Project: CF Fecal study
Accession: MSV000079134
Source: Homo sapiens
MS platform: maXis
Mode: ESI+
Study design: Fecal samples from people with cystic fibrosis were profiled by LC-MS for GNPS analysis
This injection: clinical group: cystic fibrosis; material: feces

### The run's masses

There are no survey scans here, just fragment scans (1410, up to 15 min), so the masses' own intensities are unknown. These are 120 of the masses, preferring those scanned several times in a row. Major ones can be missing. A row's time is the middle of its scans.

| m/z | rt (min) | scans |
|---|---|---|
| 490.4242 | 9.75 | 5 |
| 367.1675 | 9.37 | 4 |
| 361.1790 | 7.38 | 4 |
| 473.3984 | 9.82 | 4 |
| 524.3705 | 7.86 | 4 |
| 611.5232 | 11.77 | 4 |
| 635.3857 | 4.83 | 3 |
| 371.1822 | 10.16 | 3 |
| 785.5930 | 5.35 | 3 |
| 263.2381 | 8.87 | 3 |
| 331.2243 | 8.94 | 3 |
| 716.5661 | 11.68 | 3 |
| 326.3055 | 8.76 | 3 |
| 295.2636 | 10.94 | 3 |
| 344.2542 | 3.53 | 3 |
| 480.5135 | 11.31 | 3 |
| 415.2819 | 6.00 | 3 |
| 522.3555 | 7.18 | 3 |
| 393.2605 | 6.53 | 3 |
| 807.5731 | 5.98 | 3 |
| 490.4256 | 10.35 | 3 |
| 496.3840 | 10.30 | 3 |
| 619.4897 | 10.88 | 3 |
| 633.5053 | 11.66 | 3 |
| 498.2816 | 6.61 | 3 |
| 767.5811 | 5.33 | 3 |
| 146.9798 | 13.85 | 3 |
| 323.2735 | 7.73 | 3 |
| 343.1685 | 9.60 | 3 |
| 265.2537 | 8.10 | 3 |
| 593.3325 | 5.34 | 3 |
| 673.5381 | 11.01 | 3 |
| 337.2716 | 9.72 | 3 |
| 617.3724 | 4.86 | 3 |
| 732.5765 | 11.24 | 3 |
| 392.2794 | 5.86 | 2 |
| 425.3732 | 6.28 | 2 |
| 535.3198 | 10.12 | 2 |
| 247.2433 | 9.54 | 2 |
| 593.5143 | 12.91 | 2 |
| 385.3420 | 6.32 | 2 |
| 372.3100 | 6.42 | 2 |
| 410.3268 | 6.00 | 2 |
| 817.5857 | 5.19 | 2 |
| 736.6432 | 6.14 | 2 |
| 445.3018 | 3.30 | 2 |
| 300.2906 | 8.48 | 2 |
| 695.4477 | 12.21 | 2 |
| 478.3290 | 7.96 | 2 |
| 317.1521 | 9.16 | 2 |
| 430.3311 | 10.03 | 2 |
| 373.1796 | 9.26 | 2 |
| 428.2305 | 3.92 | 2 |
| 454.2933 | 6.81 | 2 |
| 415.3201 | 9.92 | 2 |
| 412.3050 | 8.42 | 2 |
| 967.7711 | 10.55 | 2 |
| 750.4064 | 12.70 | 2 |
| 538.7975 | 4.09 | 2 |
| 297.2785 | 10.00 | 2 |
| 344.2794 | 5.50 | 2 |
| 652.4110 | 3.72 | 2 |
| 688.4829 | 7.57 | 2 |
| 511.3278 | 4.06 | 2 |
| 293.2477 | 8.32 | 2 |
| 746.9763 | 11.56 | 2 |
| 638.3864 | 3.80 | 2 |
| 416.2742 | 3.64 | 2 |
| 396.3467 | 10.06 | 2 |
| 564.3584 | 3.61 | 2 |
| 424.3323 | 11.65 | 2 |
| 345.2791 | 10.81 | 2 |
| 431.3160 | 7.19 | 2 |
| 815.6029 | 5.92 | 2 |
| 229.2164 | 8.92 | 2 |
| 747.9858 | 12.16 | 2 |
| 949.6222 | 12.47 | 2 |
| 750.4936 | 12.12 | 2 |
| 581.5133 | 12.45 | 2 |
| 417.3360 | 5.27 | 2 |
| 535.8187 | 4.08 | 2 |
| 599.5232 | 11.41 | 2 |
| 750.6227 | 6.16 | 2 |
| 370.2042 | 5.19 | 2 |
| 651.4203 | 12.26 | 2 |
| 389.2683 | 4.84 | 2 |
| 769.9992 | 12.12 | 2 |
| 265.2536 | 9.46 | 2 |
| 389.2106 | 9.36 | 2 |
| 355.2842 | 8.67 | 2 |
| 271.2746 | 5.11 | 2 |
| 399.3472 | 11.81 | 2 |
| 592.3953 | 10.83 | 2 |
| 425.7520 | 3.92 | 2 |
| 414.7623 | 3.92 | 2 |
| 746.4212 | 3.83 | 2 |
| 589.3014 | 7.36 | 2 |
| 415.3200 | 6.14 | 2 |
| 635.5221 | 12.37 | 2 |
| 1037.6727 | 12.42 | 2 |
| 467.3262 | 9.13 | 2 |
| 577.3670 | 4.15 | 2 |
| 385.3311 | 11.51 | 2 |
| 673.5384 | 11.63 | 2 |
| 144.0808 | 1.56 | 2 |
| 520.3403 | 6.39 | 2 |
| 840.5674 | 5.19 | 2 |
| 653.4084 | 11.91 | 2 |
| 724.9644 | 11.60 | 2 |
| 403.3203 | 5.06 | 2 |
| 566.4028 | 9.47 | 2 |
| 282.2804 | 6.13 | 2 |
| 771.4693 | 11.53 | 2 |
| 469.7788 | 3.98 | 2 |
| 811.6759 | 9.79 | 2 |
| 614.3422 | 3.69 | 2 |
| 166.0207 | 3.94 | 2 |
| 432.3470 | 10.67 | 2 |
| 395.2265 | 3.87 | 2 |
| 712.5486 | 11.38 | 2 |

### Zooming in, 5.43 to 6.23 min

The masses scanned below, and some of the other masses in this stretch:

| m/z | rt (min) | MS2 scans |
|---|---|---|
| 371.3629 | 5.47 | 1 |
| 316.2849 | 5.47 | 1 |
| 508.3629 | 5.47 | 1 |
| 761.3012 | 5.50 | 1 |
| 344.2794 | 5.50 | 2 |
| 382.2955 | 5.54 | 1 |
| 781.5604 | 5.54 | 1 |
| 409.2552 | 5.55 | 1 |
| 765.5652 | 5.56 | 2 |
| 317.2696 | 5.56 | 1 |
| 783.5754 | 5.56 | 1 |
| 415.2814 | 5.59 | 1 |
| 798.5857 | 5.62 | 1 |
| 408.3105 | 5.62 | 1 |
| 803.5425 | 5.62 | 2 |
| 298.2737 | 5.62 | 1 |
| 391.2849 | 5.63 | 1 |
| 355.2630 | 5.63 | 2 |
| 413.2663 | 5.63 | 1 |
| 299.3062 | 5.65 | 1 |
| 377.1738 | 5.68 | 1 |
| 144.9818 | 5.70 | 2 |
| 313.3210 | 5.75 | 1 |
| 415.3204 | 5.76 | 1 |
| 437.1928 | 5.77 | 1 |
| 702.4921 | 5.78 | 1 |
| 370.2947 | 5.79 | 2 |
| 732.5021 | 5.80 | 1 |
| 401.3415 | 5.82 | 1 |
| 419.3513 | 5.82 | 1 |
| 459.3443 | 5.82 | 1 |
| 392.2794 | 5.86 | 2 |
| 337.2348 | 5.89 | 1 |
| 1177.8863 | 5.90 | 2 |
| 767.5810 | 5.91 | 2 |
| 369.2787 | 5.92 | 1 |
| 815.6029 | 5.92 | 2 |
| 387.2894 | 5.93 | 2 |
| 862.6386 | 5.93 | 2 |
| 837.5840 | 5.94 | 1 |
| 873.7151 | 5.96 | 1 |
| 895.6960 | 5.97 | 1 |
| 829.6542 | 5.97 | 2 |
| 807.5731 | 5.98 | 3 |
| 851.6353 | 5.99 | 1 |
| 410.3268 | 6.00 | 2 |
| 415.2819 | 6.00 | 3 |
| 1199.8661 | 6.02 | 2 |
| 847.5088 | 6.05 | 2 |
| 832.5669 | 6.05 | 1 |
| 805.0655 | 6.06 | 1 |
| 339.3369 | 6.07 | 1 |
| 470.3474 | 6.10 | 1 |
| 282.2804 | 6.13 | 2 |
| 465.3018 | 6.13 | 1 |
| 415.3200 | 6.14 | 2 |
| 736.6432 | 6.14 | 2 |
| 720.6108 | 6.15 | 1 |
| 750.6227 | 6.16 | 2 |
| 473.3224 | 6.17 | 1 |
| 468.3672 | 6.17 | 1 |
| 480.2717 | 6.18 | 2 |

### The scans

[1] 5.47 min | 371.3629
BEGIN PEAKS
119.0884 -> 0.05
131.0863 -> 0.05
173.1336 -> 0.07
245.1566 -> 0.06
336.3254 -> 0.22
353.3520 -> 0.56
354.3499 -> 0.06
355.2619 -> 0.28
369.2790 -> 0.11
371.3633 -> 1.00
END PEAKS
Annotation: Ion formula probably C22H47N2O2+.
Fragment ions:
- 371.3633 C22H47N2O2+ precursor
- 353.3520 C22H45N2O+
- 336.3254 C22H42NO+
- 131.0863 C10H11+

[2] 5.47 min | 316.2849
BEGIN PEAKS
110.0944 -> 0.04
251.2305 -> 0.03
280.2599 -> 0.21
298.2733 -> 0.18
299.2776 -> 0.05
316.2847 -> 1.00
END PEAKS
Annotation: Ion C18H38NO3+, likely [M+H]+ of C18H37NO3; structure open.

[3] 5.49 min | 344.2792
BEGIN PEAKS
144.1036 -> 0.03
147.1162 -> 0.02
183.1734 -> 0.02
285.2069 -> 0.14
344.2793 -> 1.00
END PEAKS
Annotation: The ion is C19H38NO4+. Likely class: Fatty Acyls.
Fragment ions:
- 344.2793 C19H38NO4+ precursor
- 285.2069 C16H29O4+
- 183.1734 C12H23O+
- 147.1162 C11H15+

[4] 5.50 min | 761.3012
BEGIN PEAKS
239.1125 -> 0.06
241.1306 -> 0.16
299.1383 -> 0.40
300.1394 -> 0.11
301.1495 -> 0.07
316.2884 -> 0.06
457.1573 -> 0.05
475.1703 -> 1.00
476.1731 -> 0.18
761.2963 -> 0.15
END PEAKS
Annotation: Ion C39H45N4O12+, likely [M+H]+ of C39H44N4O12; structure open. Likely class: Tetrapyrroles and derivatives.
Candidates for C39H44N4O12 [M+H]+, with the chance of each:
- Bilirubin glucuronide, C=CC1=C(C)C(=Cc2[nH]c(Cc3[nH]c(C=C4NC(=O)C(C)=C4C=C)c(C)c3CCC(=O)O)c(CCC(=O)OC3OC(C(=O)O)C(O)C(O)C3O)c2C)NC1=O, p=22%
- mono(glucosyluronic acid)bilirubin, C=CC1=C(C)C(=Cc2[nH]c(Cc3[nH]c(C=C4NC(=O)C(C)=C4C=C)c(C)c3CCC(=O)OC3OC(C(=O)O)C(O)C(O)C3O)c(CCC(=O)O)c2C)NC1=O, p=13%
- C=CC1=C(C)C(=Cc2[nH]c(Cc3[nH]c(C=C4NC(=O)C(C)=C4C=C)c(C)c3CCC(=O)O)c(CCC(=O)OC3C(O)OC(C(=O)O)C(O)C3O)c2C)NC1=O, p=12%
- C=CC1=C(C)C(=Cc2[nH]c(Cc3[nH]c(C=C4NC(=O)C(C)=C4C=C)c(C)c3CCC(=O)OC3C(O)C(O)OC(C(=O)O)C3O)c(CCC(=O)O)c2C)NC1=O, p=4%
- C=CC1=C(C)C(=Cc2[nH]c(Cc3[nH]c(C=C4NC(=O)C(C)=C4C=C)c(C)c3CCC(=O)O)c(CCC(=O)OC3C(O)C(O)OC(C(=O)O)C3O)c2C)NC1=O, p=3%
- something else, p=46%
Fragment ions:
- 761.2963 C39H45N4O12+ precursor
- 475.1703 C23H27N2O9+
- 457.1573 C18H25N4O10+
- 299.1383 C17H19N2O3+

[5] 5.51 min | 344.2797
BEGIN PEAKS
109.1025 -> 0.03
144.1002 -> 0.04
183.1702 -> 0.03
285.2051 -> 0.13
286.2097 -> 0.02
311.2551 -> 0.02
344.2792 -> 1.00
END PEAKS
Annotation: The ion is C19H38NO4+. A better scan would help confirm this.

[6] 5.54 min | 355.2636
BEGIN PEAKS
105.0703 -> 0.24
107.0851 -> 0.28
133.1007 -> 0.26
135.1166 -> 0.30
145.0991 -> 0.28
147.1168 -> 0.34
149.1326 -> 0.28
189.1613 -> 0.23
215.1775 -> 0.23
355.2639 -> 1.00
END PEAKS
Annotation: Ion formula probably C24H35O2+. Likely class: Steroids and steroid derivatives. May be an in-source fragment.
Fragment ions:
- 355.2639 C24H35O2+ precursor
- 149.1326 C11H17+
- 147.1168 C11H15+
- 135.1166 C10H15+
- 133.1007 C10H13+
- 107.0851 C8H11+
- 105.0703 C8H9+

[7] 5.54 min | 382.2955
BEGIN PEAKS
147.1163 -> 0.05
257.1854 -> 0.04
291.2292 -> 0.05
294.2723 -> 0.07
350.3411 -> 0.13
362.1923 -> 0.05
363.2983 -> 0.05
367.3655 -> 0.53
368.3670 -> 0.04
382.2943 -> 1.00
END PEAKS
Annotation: Ion formula probably C22H40NO4+. A better scan would help confirm this.

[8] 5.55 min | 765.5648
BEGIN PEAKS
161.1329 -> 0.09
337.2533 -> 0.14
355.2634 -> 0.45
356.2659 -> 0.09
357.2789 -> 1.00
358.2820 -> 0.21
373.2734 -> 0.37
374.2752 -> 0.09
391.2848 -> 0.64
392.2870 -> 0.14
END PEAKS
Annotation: Ion formula probably C48H77O7+.
Fragment ions:
- 391.2848 C24H39O4+
- 373.2734 C24H37O3+
- 357.2789 C24H37O2+
- 355.2634 C24H35O2+
- 337.2533 C24H33O+
- 161.1329 C12H17+

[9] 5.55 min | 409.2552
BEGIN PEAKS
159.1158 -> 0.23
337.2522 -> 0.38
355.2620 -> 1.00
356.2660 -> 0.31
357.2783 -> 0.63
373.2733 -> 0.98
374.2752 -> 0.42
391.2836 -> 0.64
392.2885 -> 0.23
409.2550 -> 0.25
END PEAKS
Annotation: Ion formula probably C21H38NaO6+. This ion alone may not settle the call. Some main peaks are unassigned, so the spectrum may be mixed.

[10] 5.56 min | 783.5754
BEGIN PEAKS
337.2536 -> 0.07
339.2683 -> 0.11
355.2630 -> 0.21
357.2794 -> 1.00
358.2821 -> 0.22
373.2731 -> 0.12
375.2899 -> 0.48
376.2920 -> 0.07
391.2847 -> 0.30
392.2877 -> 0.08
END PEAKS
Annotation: [M+H]+ of C48H78O8; a weak lead is CC(CCC(=O)O)C1CCC2C3C(O)CC4CC(OC(=O)CCC(C)C5CCC6C7C(O)CC8CC(O)CCC8(C)C7CC(O)C56C)CCC4(C)C3CCC12C or something close to it.
Candidates for C48H78O8 [M+H]+, with the chance of each:
- CC(CCC(=O)O)C1CCC2C3C(O)CC4CC(OC(=O)CCC(C)C5CCC6C7C(O)CC8CC(O)CCC8(C)C7CC(O)C56C)CCC4(C)C3CCC12C, p=28%
- CC(CCC(=O)OC1CCC2(C)C(C1)CC(O)C1C2CC(O)C2(C)C(C(C)CCC(=O)O)CCC12)C1CCC2C3CCC4CC(O)CCC4(C)C3CC(O)C12C, p=10%
- CC(CCC(=O)OC1CCC2(C)C(C1)CC(O)C1C2CC(O)C2(C)C(C(C)CCC(=O)O)CCC12)C1CCC2C3C(O)CC4CC(O)CCC4(C)C3CCC12C, p=7%
- something else, p=55%
Fragment ions:
- 391.2847 C24H39O4+
- 375.2899 C24H39O3+
- 373.2731 C24H37O3+
- 357.2794 C24H37O2+
- 355.2630 C24H35O2+
- 339.2683 C24H35O+
- 337.2536 C24H33O+

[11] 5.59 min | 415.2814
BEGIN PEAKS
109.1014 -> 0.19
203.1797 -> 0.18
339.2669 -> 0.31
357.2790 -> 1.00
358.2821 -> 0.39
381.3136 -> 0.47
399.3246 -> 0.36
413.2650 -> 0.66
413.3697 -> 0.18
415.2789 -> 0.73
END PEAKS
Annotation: [M+Na]+ of C24H40O4; a weak lead is Deoxycholic acid, CC(CCC(=O)O)C1CCC2C3CCC4CC(O)CCC4(C)C3CC(O)C12C or something close to it. Likely class: Steroids and steroid derivatives.
Candidates for C24H40O4 [M+Na]+, with the chance of each:
- Deoxycholic acid, CC(CCC(=O)O)C1CCC2C3CCC4CC(O)CCC4(C)C3CC(O)C12C, p=28%
- ChenoDeoxyCholic acid, CC(CCC(=O)O)C1CCC2C3C(O)CC4CC(O)CCC4(C)C3CCC12C, p=4%
- something else, p=68%
Fragment ions:
- 415.2789 C24H40NaO4+ precursor
- 357.2790 C24H37O2+
- 203.1797 C15H23+
- 109.1014 C8H13+

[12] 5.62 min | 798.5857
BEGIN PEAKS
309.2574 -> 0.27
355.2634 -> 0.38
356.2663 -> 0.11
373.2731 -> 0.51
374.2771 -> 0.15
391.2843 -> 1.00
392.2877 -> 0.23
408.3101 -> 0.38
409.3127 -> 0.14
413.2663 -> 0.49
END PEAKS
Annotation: Ion formula probably C48H80NO8+. This ion alone may not settle the call.
Fragment ions:
- 413.2663 C26H37O4+
- 408.3101 C24H42NO4+
- 391.2843 C24H39O4+
- 373.2731 C24H37O3+
- 355.2634 C24H35O2+
- 309.2574 C23H33+

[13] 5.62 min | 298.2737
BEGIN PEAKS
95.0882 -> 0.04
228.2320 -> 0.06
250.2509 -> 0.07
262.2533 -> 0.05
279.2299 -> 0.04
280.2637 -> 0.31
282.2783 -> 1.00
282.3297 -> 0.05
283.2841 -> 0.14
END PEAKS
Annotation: Ion C18H36NO2+, likely [M+H]+ of C18H35NO2; structure open.

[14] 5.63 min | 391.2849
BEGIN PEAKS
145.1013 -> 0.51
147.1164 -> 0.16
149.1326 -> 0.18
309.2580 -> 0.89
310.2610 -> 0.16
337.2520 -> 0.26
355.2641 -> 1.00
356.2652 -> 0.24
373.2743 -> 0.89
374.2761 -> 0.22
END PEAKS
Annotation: 12-Ketolithocholic acid, C24H38O4, [M+H]+, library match (level 2). SMILES C(C)(CCC(=O)O)C1CCC2C3CCC4CC(O)CCC4(C)C3CC(=O)C12C. (Lipids and lipid-like molecules > Steroids and steroid derivatives).
Fragment ions:
- 373.2743 C24H37O3+
- 355.2641 C24H35O2+
- 337.2520 C24H33O+
- 309.2580 C23H33+
- 149.1326 C11H17+
- 147.1164 C11H15+
- 145.1013 C11H13+

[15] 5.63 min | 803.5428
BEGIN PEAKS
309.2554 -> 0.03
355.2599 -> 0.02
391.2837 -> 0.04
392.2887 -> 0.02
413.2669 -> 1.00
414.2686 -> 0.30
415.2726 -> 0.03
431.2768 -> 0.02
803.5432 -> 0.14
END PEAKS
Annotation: Comes out with scan 14, and together they fit one molecule, C24H38O4, as [M+H]+ there and [2M+Na]+ here. That would make the ion C48H76NaO8+.

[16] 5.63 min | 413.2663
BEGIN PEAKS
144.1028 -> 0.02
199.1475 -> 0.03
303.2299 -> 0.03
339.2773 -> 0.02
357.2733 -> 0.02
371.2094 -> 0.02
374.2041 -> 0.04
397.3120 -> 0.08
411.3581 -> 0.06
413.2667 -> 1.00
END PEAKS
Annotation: Comes out with scan 14, and the two masses fit one molecule, C24H38O4, as [M+H]+ there and [M+Na]+ here. So this ion is probably C24H38NaO4+.

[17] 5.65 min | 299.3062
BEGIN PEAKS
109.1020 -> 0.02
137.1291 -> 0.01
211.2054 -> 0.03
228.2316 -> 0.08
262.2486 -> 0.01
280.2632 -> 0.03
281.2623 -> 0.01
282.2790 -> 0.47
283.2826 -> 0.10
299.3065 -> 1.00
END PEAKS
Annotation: [M+H]+ of C18H38N2O; a weak lead is N-(2-aminoethyl)hexadecanamide, CCCCCCCCCCCCCCCC(=O)NCCN or something close to it.
Fragment ions:
- 299.3065 C18H39N2O+ precursor
- 282.2790 C18H36NO+
- 228.2316 C14H30NO+
- 211.2054 C14H27O+
- 109.1020 C8H13+

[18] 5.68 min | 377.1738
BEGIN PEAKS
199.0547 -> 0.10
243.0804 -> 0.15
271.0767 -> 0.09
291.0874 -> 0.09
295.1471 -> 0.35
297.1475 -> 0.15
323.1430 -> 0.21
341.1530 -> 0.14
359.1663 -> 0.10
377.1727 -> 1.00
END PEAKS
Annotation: Losses from the precursor: 2 H2O to 341.1530, 3 H2O to 323.1430. No formula scored well. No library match.

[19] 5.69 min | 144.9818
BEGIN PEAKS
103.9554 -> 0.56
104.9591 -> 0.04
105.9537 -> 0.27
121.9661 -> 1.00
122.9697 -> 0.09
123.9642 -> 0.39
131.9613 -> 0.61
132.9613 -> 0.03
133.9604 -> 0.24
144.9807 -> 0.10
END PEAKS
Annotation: Reads as inorganic or metal-containing ion.

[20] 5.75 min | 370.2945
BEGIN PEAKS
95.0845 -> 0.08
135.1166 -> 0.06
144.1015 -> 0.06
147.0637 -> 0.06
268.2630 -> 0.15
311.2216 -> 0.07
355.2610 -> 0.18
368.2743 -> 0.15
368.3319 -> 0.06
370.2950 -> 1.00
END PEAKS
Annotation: Ion formula probably C21H40NO4+. A better scan would help confirm this.

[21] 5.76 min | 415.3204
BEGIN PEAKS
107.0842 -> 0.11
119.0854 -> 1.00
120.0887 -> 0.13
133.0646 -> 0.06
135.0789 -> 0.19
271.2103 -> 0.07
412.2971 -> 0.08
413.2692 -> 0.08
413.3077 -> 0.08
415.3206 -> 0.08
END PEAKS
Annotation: Fragments with one fitting formula: 119.0854 C9H11+. No formula scored well. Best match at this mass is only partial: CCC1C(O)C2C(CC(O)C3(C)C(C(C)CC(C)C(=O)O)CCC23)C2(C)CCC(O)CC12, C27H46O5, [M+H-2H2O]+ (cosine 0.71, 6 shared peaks).

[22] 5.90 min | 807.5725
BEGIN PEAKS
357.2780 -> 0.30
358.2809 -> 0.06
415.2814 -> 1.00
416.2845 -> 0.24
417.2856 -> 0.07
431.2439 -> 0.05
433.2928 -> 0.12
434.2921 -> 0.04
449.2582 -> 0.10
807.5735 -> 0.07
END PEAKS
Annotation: The ion is C48H80NaO8+. Likely class: Steroids and steroid derivatives.
Fragment ions:
- 807.5735 C48H80NaO8+ precursor
- 431.2439 C25H35O6+
- 415.2814 C24H40NaO4+

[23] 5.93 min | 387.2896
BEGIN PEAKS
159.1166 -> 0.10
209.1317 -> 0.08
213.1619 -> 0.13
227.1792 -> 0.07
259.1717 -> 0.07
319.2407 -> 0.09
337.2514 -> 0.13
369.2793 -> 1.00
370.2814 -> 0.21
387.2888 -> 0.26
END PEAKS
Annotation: The ion is C25H39O3+. Likely class: Steroids and steroid derivatives.
Fragment ions:
- 387.2888 C25H39O3+ precursor
- 369.2793 C25H37O2+
- 337.2514 C24H33O+
- 319.2407 C24H31+
- 227.1792 C17H23+
- 209.1317 C16H17+
- 159.1166 C12H15+

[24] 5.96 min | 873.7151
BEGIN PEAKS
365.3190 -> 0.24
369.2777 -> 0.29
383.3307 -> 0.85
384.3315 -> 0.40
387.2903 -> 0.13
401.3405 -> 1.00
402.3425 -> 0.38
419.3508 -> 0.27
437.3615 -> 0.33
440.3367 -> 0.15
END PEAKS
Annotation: Ion formula probably C54H97O8+. Likely class: Steroids and steroid derivatives.
Candidates for C27H48O4 [2M+H]+, with the chance of each:
- CC(CCC(O)C(C)(C)O)C1CCC2C3C(O)CC4CC(O)CCC4(C)C3CCC12C, p=16%
- CC(CO)CCCC(C)(O)C1CCC2C3CC(O)C4CC(O)CCC4(C)C3CCC21C, p=9%
- CC(CCC(O)C(C)(C)O)C1CCC2C3CC(O)C4CC(O)CCC4(C)C3CCC12C (in silico), p=8%
- something else, p=67%
Fragment ions:
- 437.3615 C27H49O4+
- 419.3508 C27H47O3+
- 401.3405 C27H45O2+
- 387.2903 C25H39O3+
- 383.3307 C27H43O+
- 369.2777 C25H37O2+
- 365.3190 C27H41+

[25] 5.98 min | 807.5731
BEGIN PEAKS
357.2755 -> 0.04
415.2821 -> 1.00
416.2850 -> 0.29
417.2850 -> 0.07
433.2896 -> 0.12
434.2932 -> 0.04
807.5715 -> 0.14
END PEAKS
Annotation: The ion is C48H80NaO8+. Likely class: Steroids and steroid derivatives.
Fragment ions:
- 807.5715 C48H80NaO8+ precursor
- 357.2755 C22H38NaO2+

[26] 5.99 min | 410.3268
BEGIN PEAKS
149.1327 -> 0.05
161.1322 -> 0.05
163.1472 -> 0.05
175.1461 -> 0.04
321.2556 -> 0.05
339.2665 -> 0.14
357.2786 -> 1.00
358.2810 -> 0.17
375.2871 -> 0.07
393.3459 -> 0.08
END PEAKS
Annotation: Putatively Deoxycholic acid (C24H40O4, [M+NH4]+): CC(CCC(=O)O)C1CCC2C3CCC4CC(O)CCC4(C)C3CC(O)C12C The spectrum does not separate it from ChenoDeoxyCholic acid (CC(CCC(=O)O)C1CCC2C3C(O)CC4CC(O)CCC4(C)C3CCC12C). Compound class: Lipids and lipid-like molecules > Steroids and steroid derivatives.
Fragment ions:
- 375.2871 C24H39O3+
- 357.2786 C24H37O2+
- 339.2665 C24H35O+
- 321.2556 C24H33+
- 163.1472 C12H19+
- 161.1322 C12H17+
- 149.1327 C11H17+

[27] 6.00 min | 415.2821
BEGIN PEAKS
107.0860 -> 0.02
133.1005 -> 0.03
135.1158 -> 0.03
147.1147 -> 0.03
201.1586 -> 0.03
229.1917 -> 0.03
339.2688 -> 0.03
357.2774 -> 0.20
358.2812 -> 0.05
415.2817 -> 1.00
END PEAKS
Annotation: Comes out with scan 26, and the two masses fit one molecule, C24H40O4, as [M+NH4]+ there and [M+Na]+ here. The ion is then C24H40NaO4+.
Fragment ions:
- 415.2817 C24H40NaO4+ precursor
- 339.2688 C24H35O+
- 135.1158 C10H15+
- 133.1005 C10H13+
- 107.0860 C8H11+

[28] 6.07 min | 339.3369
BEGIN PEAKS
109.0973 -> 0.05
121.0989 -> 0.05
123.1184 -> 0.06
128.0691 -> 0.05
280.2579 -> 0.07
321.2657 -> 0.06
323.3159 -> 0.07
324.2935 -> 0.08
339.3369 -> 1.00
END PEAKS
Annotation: Ion formula probably C21H43N2O+.

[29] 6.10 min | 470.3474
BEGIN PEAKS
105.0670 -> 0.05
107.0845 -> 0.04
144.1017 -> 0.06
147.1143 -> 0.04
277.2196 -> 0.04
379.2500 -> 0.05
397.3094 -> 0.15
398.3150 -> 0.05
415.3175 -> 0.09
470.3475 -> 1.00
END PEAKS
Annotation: Ion formula probably C26H48NO6+.

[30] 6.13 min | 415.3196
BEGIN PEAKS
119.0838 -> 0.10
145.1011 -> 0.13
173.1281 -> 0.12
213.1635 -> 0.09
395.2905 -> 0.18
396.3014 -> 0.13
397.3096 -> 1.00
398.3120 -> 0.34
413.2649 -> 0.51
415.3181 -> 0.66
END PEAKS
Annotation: [M+H-2H2O]+ of C27H46O5; probably trihydroxycholestanoic acid, CC(CCCC(C)C1CCC2C3C(O)CC4CC(O)CCC4(C)C3CC(O)C12C)C(=O)O or a near isomer. Likely class: Steroids and steroid derivatives. A better scan would help confirm this.
Candidates for C27H46O5 [M+H-2H2O]+, with the chance of each:
- trihydroxycholestanoic acid, CC(CCCC(C)C1CCC2C3C(O)CC4CC(O)CCC4(C)C3CC(O)C12C)C(=O)O, p=20%
- CC(CCCC(C)C1CC(O)C2C3C(O)CC4CC(O)CCC4(C)C3CCC12C)C(=O)O, p=3%
- CCC1C(O)C2C(CC(O)C3(C)C(C(C)CC(C)C(=O)O)CCC23)C2(C)CCC(O)CC12, p=3%
- something else, p=74%
Fragment ions:
- 415.3181 C27H43O3+ precursor
- 397.3096 C27H41O2+
- 396.3014 C27H40O2+•
- 213.1635 C16H21+
- 145.1011 C11H13+

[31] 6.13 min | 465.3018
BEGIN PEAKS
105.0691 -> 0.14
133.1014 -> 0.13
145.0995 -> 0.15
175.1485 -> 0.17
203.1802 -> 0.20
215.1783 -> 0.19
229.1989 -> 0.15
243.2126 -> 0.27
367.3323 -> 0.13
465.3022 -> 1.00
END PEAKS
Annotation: Ion formula probably C27H45O4S+. A better scan would help confirm this.
Fragment ions:
- 465.3022 C27H45O4S+ precursor
- 243.2126 C15H31S+
- 229.1989 C14H29S+
- 215.1783 C16H23+
- 203.1802 C15H23+
- 175.1485 C13H19+
- 133.1014 C10H13+
- 105.0691 C8H9+

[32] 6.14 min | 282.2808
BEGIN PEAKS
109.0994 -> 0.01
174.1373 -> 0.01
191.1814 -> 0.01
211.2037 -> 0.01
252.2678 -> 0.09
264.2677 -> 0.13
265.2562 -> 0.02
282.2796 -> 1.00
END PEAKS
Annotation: Probably SPB 18:1;O2, C18H37NO2, as [M+H-H2O]+.
Fragment ions:
- 282.2796 C18H36NO+ precursor
- 264.2677 C18H34N+
- 252.2678 C17H34N+

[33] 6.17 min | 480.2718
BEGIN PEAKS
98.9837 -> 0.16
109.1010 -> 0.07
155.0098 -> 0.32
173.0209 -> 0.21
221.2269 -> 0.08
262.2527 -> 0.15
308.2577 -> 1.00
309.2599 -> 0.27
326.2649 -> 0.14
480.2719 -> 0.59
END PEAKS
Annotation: Ion formula probably C22H43NO8P+. Likely class: Glycerophospholipids.
Fragment ions:
- 480.2719 C22H43NO8P+ precursor
- 308.2577 C19H34NO2+
- 262.2527 C18H32N+
- 221.2269 C16H29+
- 173.0209 C3H10O6P+
- 155.0098 C3H8O5P+
- 109.1010 C8H13+
- 98.9837 H4O4P+

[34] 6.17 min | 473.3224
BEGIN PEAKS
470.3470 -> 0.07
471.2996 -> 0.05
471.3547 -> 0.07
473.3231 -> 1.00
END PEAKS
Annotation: Ion formula probably C27H46NaO5+. A better scan would help confirm this.

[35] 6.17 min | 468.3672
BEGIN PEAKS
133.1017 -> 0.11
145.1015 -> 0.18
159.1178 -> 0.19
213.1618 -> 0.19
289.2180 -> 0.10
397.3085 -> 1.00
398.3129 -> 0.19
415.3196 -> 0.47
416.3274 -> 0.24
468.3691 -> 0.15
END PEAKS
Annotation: Comes out with scan 30, and the two masses fit one molecule, C27H46O5, as [M+H-2H2O]+ there and [M+NH4]+ here. The ion is then C27H50NO5+.
Fragment ions:
- 468.3691 C27H50NO5+ precursor
- 416.3274 C27H44O3+•
- 415.3196 C27H43O3+
- 397.3085 C27H41O2+
- 145.1015 C11H13+
- 133.1017 C10H13+

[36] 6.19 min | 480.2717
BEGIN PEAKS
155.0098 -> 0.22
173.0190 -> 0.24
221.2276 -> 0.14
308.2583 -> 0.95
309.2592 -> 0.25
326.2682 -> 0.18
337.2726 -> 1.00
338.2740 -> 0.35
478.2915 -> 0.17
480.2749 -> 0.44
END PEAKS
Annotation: Ion formula probably C22H43NO8P+. Likely class: Glycerophospholipids.
Fragment ions:
- 480.2749 C22H43NO8P+ precursor
- 337.2726 C21H37O3+
- 326.2682 C19H36NO3+
- 308.2583 C19H34NO2+
- 155.0098 C3H8O5P+

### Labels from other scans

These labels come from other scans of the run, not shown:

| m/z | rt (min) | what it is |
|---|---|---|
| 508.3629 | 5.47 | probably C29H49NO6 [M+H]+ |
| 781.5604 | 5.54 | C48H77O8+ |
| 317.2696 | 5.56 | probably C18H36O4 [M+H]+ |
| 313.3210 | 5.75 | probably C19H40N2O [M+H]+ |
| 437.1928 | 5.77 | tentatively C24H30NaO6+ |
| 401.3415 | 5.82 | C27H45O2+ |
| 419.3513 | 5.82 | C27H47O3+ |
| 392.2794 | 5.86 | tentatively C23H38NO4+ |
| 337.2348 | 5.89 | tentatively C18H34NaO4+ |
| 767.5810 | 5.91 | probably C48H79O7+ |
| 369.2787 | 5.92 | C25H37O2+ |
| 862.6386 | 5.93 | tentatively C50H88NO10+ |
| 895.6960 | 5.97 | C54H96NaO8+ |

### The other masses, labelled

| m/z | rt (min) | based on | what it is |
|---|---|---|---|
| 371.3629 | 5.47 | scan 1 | tentatively C22H47N2O2+ |
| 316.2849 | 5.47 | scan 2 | probably C18H37NO3 [M+H]+ |
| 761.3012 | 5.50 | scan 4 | probably C39H44N4O12 [M+H]+ |
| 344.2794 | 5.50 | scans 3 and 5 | C19H38NO4+ |
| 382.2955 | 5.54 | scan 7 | tentatively C22H40NO4+ |
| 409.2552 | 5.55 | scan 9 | tentatively C21H38NaO6+ (the spectrum may be mixed) |
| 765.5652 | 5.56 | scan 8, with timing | probably [M+H-H2O]+ of the molecule that gives 783.5754 (C48H78O8) |
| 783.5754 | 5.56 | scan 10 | tentatively CC(CCC(=O)O)C1CCC2C3C(O)CC4CC(OC(=O)CCC(C)C5CCC6C7C(O)CC8CC(O)CCC8(C)C7CC(O)C56C)CCC4(C)C3CCC12C or an isomer, C48H78O8 [M+H]+ |
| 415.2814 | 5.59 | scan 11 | tentatively Deoxycholic acid or an isomer, C24H40O4 [M+Na]+ |
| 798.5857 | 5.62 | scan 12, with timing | probably [2M+NH4]+ of the molecule that gives 391.2849 (putatively 12-Ketolithocholic acid) |
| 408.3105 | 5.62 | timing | probably [M+NH4]+ of the molecule that gives 391.2849 (putatively 12-Ketolithocholic acid) |
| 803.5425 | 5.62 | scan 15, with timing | probably [2M+Na]+ of the molecule that gives 391.2849 (putatively 12-Ketolithocholic acid) |
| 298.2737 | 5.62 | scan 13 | probably C18H35NO2 [M+H]+ |
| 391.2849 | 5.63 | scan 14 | putatively 12-Ketolithocholic acid, C24H38O4 [M+H]+ |
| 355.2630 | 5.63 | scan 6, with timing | probably [M+H-2H2O]+ of the molecule that gives 391.2849 (putatively 12-Ketolithocholic acid) |
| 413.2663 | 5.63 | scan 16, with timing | probably [M+Na]+ of the molecule that gives 391.2849 (putatively 12-Ketolithocholic acid) |
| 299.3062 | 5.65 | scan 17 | tentatively N-(2-aminoethyl)hexadecanamide or an isomer, C18H38N2O [M+H]+, usually a lab contaminant |
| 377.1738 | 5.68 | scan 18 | not assigned |
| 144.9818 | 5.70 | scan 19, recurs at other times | probably an inorganic or metal-containing ion (perhaps background, or a peak's tail) |
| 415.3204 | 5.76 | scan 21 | not assigned |
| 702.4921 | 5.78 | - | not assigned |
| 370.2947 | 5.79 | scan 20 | tentatively C21H40NO4+ |
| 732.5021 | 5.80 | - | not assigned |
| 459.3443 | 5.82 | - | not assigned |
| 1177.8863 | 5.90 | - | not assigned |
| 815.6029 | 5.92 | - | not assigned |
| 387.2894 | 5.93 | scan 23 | C25H39O3+ |
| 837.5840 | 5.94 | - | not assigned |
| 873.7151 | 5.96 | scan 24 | tentatively C54H97O8+ |
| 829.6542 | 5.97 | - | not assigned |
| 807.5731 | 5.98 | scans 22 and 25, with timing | probably [2M+Na]+ of the molecule that gives 410.3268 (putatively Deoxycholic acid or an isomer) |
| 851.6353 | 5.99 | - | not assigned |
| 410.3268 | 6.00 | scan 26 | putatively Deoxycholic acid or an isomer, C24H40O4 [M+NH4]+ |
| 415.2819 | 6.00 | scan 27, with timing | probably [M+Na]+ of the molecule that gives 410.3268 (putatively Deoxycholic acid or an isomer) |
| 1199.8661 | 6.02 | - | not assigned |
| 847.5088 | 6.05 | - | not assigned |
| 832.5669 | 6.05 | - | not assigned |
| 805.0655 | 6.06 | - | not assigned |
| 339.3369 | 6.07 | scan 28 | tentatively C21H43N2O+ |
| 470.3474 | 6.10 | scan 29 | tentatively C26H48NO6+ |
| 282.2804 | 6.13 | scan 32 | likely SPB 18:1;O2, C18H37NO2 [M+H-H2O]+ |
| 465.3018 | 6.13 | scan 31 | tentatively C27H45O4S+ |
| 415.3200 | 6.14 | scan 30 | likely trihydroxycholestanoic acid or an isomer, C27H46O5 [M+H-2H2O]+ |
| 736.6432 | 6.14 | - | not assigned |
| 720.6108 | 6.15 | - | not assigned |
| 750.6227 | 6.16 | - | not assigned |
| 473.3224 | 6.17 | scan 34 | tentatively C27H46NaO5+ |
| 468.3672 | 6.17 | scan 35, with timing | probably [M+NH4]+ of the molecule that gives 415.3200 (likely trihydroxycholestanoic acid or an isomer) |
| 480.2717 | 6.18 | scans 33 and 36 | tentatively C22H43NO8P+ |

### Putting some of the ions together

- At 5.56 min, 2 masses probably come from one molecule, tentatively CC(CCC(=O)O)C1CCC2C3C(O)CC4CC(OC(=O)CCC(C)C5CCC6C7C(O)CC8CC(O)CCC8(C)C7CC(O)C56C)CCC4(C)C3CCC12C or an isomer (C48H78O8): 783.5754 [M+H]+ and 765.5652 [M+H-H2O]+.
- At 5.63 min, 6 masses probably come from one molecule, putatively 12-Ketolithocholic acid (C24H38O4): 391.2849 [M+H]+, 413.2663 [M+Na]+, 408.3105 [M+NH4]+, 355.2630 [M+H-2H2O]+, 803.5425 [2M+Na]+ and 798.5857 [2M+NH4]+.
- At 6.00 min, 3 masses probably come from one molecule, putatively Deoxycholic acid or an isomer (C24H40O4): 410.3268 [M+NH4]+, 415.2819 [M+Na]+ and 807.5731 [2M+Na]+.
- At 6.14 min, 2 masses probably come from one molecule, likely trihydroxycholestanoic acid or an isomer (C27H46O5): 415.3200 [M+H-2H2O]+ and 468.3672 [M+NH4]+.